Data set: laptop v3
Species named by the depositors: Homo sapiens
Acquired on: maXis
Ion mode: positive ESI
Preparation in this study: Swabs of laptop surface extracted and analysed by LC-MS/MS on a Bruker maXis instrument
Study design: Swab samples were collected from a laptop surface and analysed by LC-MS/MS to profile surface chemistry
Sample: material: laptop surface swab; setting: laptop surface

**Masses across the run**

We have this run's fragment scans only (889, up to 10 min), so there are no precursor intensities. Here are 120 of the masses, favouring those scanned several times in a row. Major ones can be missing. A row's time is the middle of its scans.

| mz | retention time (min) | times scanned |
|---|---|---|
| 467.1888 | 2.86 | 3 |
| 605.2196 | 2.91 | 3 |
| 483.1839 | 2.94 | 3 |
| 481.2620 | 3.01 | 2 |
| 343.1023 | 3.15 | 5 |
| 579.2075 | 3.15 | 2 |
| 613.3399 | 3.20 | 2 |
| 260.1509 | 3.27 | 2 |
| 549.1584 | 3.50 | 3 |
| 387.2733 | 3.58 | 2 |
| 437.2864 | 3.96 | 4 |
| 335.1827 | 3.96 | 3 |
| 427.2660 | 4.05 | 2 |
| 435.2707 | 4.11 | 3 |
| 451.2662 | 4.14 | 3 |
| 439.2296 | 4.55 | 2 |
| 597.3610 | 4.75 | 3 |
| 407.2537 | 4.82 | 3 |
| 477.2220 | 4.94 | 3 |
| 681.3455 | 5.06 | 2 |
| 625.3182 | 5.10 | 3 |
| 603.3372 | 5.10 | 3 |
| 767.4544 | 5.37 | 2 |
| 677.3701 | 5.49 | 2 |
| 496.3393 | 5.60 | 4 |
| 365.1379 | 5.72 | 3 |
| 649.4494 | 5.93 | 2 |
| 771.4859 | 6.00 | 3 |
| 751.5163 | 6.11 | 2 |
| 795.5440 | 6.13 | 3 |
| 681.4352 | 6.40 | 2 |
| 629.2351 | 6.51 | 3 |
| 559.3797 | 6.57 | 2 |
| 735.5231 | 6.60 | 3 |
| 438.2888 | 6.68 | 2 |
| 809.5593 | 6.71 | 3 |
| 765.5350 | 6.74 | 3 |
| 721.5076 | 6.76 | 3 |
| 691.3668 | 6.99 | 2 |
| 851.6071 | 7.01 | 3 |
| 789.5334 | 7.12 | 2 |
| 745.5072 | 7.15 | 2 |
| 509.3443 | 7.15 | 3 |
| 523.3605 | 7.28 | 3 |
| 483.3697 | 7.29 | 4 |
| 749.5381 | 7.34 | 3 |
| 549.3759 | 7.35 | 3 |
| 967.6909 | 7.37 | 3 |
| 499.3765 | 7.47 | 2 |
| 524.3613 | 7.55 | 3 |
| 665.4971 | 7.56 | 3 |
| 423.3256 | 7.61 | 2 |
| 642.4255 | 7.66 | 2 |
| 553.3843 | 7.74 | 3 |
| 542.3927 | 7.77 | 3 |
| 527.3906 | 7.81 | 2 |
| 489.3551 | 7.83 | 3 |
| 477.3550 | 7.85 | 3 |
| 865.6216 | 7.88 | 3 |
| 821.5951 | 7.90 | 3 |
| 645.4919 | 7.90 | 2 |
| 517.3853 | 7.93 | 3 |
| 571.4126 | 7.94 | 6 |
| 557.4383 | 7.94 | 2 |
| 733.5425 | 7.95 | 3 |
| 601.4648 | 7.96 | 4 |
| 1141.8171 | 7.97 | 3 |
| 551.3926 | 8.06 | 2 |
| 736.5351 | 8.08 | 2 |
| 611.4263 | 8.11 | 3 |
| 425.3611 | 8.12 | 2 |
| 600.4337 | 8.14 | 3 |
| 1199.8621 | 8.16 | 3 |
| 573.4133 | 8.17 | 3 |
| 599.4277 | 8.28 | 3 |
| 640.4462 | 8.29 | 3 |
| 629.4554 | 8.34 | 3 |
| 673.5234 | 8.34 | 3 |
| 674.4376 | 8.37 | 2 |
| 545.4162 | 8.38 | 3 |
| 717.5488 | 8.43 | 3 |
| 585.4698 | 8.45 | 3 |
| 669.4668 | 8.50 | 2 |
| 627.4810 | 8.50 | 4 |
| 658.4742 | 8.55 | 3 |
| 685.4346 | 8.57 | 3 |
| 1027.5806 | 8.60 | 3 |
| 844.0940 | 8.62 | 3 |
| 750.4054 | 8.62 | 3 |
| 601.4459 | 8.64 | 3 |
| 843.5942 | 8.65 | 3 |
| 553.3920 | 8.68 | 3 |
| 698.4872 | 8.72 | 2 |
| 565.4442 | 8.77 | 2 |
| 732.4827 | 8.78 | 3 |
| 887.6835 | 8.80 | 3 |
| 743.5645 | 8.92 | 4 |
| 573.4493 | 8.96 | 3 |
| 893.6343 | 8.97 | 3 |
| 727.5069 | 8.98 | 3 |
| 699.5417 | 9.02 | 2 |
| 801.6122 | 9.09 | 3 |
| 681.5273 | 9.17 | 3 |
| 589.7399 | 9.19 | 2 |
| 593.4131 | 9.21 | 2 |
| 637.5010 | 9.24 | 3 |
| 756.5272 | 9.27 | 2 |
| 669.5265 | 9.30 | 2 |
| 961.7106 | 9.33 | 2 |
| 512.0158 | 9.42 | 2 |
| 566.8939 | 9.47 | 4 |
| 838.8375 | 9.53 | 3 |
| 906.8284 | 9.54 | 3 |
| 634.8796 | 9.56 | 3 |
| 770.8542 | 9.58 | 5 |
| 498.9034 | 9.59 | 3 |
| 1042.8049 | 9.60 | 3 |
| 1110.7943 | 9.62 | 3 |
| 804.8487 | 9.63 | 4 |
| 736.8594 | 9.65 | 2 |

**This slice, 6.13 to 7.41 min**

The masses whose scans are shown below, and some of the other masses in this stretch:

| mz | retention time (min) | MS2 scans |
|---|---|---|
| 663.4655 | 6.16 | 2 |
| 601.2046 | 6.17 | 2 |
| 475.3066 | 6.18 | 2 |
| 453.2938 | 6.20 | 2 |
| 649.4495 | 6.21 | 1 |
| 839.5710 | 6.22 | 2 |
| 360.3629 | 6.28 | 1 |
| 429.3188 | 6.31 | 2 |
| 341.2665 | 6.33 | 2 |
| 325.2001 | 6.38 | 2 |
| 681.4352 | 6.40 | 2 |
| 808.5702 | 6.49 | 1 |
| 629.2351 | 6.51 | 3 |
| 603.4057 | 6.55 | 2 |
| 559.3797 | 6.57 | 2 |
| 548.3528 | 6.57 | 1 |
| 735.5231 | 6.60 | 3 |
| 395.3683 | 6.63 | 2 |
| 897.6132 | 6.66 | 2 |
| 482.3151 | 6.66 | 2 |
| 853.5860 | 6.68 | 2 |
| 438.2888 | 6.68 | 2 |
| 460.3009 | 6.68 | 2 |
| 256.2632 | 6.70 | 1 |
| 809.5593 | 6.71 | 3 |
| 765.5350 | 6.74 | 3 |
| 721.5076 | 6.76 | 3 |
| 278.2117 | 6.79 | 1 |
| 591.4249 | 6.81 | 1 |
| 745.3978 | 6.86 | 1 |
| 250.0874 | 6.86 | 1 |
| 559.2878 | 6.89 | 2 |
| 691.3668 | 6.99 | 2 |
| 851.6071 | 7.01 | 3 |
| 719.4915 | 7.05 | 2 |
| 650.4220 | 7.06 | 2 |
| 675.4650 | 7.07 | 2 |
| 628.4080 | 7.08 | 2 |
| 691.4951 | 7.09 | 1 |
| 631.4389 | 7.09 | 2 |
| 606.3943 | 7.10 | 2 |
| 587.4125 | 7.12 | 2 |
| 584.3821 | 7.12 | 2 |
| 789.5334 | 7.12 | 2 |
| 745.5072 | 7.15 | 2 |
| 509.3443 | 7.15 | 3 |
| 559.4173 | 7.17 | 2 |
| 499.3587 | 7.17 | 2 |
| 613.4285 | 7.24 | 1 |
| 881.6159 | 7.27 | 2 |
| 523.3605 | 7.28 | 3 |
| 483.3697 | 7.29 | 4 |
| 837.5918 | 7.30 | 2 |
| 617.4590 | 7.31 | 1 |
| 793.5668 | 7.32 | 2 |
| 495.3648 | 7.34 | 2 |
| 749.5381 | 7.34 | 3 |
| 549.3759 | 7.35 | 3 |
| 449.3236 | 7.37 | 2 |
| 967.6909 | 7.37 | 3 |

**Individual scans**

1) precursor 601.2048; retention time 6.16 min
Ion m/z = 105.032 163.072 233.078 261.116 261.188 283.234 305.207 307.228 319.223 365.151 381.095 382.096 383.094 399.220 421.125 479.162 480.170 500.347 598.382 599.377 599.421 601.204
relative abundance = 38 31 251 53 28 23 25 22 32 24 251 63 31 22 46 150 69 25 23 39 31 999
No formula scored well. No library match.

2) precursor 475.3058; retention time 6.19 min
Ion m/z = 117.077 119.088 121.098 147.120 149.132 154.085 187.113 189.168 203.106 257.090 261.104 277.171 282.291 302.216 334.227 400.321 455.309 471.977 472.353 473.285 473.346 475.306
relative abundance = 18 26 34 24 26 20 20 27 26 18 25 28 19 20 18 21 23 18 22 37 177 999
Ion formula probably C28H43O6+. This scan alone may not settle the call.

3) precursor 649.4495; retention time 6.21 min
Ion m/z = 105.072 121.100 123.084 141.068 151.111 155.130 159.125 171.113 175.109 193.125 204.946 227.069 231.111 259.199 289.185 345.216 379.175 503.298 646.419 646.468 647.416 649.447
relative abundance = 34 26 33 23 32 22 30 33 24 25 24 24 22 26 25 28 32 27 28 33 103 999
No formula scored well. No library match.

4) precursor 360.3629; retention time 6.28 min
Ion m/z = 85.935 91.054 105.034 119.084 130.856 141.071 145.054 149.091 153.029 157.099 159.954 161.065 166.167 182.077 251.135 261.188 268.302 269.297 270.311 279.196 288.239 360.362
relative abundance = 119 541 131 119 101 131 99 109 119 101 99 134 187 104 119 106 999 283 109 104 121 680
[M]+ of C25H46N; a weak lead is Cetalkonium, CCCCCCCCCCCCCCCC[N+](C)(C)Cc1ccccc1 or something close to it.

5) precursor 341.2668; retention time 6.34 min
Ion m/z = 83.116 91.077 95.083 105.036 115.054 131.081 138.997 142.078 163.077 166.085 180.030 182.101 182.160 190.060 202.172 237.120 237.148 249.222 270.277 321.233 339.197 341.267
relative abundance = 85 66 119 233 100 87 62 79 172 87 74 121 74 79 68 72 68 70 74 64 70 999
By mass alone: 131.081 C5H11N2O2+, 115.054 C9H7+. No formula scored well. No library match.

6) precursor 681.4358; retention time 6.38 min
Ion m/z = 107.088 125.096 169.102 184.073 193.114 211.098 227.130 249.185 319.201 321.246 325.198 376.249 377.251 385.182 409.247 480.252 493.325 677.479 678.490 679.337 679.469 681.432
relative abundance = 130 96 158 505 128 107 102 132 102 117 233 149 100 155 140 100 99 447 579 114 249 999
By mass alone: 169.102 C13H13+. No formula scored well. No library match.

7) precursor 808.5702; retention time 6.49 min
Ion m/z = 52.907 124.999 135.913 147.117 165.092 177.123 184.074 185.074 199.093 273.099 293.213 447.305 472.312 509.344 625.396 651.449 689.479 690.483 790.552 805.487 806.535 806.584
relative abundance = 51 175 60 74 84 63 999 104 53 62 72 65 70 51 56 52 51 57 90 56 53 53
C42H83NO11P+; most likely C42H82NO11P as [M+H]+. No structure assigned. Confidence 0.82.
Candidates, with the chance of each: CCCCCCCCCCCCCCCC(=O)OCC(COP(=O)([O-])OCC[N+](C)(C)C)OC(=O)CCCCCCCC1OOC(CCCCCCCC)O1 as [M+H]+ (0.44); CCCCCCCCCCCCCCCC(=O)OCC(COP(=O)(O)OCC[N+](C)(C)C)OC(=O)CCCCCCCC1OOOC1CCCCCCCC as [M]+ (0.04); something else (0.52)
Annotated peaks: 124.999 = C2H6O4P+; 147.117 = C11H15+; 165.092 = C10H13O2+; 184.074 = C5H15NO4P+; 690.483 = C40H69NO6P+

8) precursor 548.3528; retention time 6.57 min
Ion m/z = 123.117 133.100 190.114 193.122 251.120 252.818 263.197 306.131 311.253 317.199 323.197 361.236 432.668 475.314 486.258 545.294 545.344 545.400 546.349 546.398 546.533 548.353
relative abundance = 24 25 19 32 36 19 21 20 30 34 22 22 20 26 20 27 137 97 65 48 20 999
By mass alone: 123.117 C9H15+. No formula scored well. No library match.

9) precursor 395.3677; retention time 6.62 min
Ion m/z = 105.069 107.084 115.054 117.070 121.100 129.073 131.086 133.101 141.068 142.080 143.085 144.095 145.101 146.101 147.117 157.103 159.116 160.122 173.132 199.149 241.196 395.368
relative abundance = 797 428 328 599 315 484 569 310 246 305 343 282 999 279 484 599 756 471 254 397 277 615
Composition C29H47+; not identified further. Confidence 0.91.
Annotated peaks: 105.069 = C8H9+; 115.054 = C9H7+; 117.070 = C9H9+; 121.100 = C9H13+; 131.086 = C10H11+; 133.101 = C10H13+; 143.085 = C11H11+; 145.101 = C11H13+; 147.117 = C11H15+; 159.116 = C12H15+; 173.132 = C13H17+; 199.149 = C15H19+; 241.196 = C18H25+; 395.368 = C29H47+ (precursor)

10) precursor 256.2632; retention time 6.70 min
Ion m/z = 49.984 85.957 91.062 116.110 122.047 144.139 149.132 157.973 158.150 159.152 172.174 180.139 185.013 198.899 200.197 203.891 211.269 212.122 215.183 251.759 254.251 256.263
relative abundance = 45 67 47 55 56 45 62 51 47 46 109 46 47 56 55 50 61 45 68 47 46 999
Ion formula probably C16H34NO+. This scan alone may not settle the call.

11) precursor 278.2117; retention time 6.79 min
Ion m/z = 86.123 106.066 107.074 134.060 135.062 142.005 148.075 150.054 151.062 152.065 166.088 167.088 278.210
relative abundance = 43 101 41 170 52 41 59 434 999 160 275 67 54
Tentatively 2-Ethylhexyl 4-(dimethylamino)benzoate, CCCCC(CC)COC(=O)c1ccc(N(C)C)cc1 (C17H27NO2, [M+H]+). This scan alone may not settle the call. Confidence 0.63.
Candidates for C17H27NO2 [M+H]+, with the chance of each: 2-Ethylhexyl 4-(dimethylamino)benzoate, CCCCC(CC)COC(=O)c1ccc(N(C)C)cc1 (0.63); octyl 4-(dimethylamino)benzoate, CCCCCCCCOC(=O)c1ccc(N(C)C)cc1 (0.07); something else (0.30)
Annotated peaks: 106.066 = C7H8N+; 134.060 = C8H8NO+; 148.075 = C9H10NO+; 150.054 = C8H8NO2+; 151.062 = C8H9NO2+•; 278.210 = C17H28NO2+ (precursor)

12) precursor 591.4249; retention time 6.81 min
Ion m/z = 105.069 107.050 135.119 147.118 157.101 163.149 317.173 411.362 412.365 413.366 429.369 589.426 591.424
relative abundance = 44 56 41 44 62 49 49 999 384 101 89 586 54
Ion formula probably C35H59O7+.

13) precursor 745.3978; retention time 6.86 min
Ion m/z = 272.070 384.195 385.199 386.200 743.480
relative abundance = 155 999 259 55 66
Composition C48H54N2NaO4+; not identified further. Confidence 0.92.
Annotated peaks: 272.070 = C18H10NO2+

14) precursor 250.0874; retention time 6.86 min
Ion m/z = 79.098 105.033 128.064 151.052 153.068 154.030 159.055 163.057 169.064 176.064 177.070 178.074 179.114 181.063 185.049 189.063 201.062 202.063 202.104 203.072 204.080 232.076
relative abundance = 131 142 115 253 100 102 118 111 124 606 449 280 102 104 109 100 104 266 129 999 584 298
C16H12NO2+; most likely C16H11NO2 as [M+H]+. No structure assigned. This scan alone may not settle the call. Confidence 0.79.
Candidates for C16H11NO2 [M+H]+, with the chance of each: 2-Cyano-3,3-diphenylacrylic acid, N#CC(C(=O)O)=C(c1ccccc1)c1ccccc1 (0.18); something else (0.82)
Annotated peaks: 105.033 = C7H5O+; 169.064 = C12H9O+ (C4H3NO lost); 177.070 = C14H9+ (C2H3NO2 lost); 203.072 = C15H9N+•; 204.080 = C15H10N+ (CH2O2 lost); 232.076 = C16H10NO+ (H2O lost)

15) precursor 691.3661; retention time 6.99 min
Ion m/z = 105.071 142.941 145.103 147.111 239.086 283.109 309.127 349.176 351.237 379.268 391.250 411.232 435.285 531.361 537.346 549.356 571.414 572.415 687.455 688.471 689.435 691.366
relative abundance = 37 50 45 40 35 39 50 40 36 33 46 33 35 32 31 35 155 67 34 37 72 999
Ion formula probably C35H56NaO12+.

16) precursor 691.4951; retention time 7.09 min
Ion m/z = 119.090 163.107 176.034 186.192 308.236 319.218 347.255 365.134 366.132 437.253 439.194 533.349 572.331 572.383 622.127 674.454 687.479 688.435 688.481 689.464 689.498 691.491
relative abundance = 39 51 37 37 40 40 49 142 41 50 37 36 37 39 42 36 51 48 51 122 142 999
By mass alone: 163.107 C6H15N2O3+. No formula scored well. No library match.

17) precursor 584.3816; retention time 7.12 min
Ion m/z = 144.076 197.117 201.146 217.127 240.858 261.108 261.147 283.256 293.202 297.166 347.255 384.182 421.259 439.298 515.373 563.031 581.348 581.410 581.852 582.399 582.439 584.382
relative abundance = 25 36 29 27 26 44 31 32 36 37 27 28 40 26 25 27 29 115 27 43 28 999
By mass alone: 144.076 C5H10N3O2+. No formula scored well. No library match.

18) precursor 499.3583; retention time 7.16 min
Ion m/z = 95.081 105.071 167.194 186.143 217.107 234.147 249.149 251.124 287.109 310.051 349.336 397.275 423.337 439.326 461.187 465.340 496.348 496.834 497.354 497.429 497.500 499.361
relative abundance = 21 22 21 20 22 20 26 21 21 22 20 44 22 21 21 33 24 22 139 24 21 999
By mass alone: 105.071 C8H9+. No formula scored well. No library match.

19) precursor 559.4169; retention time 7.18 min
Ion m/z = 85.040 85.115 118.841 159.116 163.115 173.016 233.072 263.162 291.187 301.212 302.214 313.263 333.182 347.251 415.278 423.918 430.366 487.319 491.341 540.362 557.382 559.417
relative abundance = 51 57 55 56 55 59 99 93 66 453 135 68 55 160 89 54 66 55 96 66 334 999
By mass alone: 159.116 C12H15+, 85.040 C3H5N2O+. No formula scored well. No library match.

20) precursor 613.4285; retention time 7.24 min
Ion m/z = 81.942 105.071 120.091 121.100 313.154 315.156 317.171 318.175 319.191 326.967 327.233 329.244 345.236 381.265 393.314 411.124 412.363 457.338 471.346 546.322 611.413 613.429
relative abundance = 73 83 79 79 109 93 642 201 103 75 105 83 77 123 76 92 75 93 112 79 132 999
No formula scored well. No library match.

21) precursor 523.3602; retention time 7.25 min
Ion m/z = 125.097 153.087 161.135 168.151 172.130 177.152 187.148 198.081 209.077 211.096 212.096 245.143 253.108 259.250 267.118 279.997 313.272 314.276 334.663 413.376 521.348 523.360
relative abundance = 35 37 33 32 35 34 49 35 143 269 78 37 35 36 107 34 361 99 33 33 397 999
Composition C28H52NaO7+; not identified further.

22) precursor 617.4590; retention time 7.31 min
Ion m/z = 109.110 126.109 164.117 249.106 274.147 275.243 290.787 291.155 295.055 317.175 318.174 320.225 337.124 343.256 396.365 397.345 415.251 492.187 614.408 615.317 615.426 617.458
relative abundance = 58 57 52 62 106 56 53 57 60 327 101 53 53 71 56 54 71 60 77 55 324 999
By mass alone: 164.117 C9H14N3+. No formula scored well. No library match.

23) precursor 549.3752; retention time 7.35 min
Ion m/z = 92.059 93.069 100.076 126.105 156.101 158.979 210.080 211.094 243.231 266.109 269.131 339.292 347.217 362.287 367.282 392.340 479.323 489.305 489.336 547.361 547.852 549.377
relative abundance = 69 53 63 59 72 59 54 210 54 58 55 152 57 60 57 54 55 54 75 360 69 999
By mass alone: 100.076 C5H10NO+, 93.069 C7H9+. No formula scored well. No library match.

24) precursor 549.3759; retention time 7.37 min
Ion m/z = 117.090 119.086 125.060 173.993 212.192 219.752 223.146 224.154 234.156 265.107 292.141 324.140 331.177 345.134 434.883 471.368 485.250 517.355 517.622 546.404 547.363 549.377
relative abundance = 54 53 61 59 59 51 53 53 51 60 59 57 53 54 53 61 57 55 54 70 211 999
By mass alone: 119.086 C9H11+. No formula scored well. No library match.

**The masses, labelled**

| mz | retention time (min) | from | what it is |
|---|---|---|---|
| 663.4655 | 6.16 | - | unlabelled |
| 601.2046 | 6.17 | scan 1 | unlabelled |
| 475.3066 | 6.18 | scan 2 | tentatively C28H43O6+ |
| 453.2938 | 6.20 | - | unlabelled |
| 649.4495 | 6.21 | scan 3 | unlabelled |
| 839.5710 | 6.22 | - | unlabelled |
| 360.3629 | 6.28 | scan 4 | tentatively Cetalkonium or an isomer, C25H46N [M]+, usually a lab contaminant |
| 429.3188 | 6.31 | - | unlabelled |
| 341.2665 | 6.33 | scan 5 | unlabelled |
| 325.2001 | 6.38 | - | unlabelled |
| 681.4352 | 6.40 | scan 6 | unlabelled |
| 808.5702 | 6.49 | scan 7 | probably C42H82NO11P [M+H]+ |
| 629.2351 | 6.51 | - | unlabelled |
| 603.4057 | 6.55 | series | probably a PEG-type polymer or detergent, one of a series 44.026 Da apart in neutral mass |
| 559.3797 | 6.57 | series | probably a PEG-type polymer or detergent, one of a series 44.026 Da apart in neutral mass |
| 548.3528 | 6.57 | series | probably a PEG-type polymer or detergent, one of a series 44.026 Da apart in neutral mass |
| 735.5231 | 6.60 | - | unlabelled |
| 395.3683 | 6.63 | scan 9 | C29H47+ |
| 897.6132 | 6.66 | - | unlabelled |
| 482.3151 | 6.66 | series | probably a PEG-type polymer or detergent, one of a series 44.026 Da apart in neutral mass |
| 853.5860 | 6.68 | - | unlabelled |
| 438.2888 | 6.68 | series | probably a PEG-type polymer or detergent, one of a series 44.026 Da apart in neutral mass |
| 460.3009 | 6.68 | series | probably a PEG-type polymer or detergent, one of a series 44.026 Da apart in neutral mass |
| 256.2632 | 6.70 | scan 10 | tentatively C16H34NO+ |
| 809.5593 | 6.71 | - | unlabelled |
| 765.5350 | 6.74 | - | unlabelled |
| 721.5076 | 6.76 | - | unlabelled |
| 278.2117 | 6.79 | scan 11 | tentatively 2-Ethylhexyl 4-(dimethylamino)benzoate, C17H27NO2 [M+H]+ |
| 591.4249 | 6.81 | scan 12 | tentatively C35H59O7+ |
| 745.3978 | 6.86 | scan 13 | C48H54N2NaO4+ |
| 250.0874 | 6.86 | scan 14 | probably C16H11NO2 [M+H]+ |
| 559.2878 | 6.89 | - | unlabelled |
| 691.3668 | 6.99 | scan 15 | tentatively C35H56NaO12+ |
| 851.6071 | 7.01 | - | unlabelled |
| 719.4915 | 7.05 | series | probably a PEG-type polymer or detergent, one of a series 44.026 Da apart in neutral mass |
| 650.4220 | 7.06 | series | probably a PEG-type polymer or detergent, one of a series 44.026 Da apart in neutral mass |
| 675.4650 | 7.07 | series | probably a PEG-type polymer or detergent, one of a series 44.026 Da apart in neutral mass |
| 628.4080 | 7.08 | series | probably a PEG-type polymer or detergent, one of a series 44.026 Da apart in neutral mass |
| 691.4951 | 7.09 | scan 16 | unlabelled |
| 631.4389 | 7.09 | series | probably a PEG-type polymer or detergent, one of a series 44.026 Da apart in neutral mass |
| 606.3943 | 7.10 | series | probably a PEG-type polymer or detergent, one of a series 44.026 Da apart in neutral mass |
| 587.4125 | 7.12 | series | probably a PEG-type polymer or detergent, one of a series 44.026 Da apart in neutral mass |
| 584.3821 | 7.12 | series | probably a PEG-type polymer or detergent, one of a series 44.026 Da apart in neutral mass |
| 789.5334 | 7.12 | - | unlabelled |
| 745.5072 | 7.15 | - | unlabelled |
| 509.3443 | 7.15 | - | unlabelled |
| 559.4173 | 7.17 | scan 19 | unlabelled |
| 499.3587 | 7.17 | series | probably a PEG-type polymer or detergent, one of a series 44.026 Da apart in neutral mass |
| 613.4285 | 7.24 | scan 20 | unlabelled |
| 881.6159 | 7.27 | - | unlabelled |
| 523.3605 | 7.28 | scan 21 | probably C28H52NaO7+ |
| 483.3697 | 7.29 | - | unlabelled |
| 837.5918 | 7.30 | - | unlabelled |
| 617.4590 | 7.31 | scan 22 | unlabelled |
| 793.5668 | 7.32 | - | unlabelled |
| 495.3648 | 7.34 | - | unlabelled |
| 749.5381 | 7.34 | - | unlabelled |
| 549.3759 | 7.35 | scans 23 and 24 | unlabelled |
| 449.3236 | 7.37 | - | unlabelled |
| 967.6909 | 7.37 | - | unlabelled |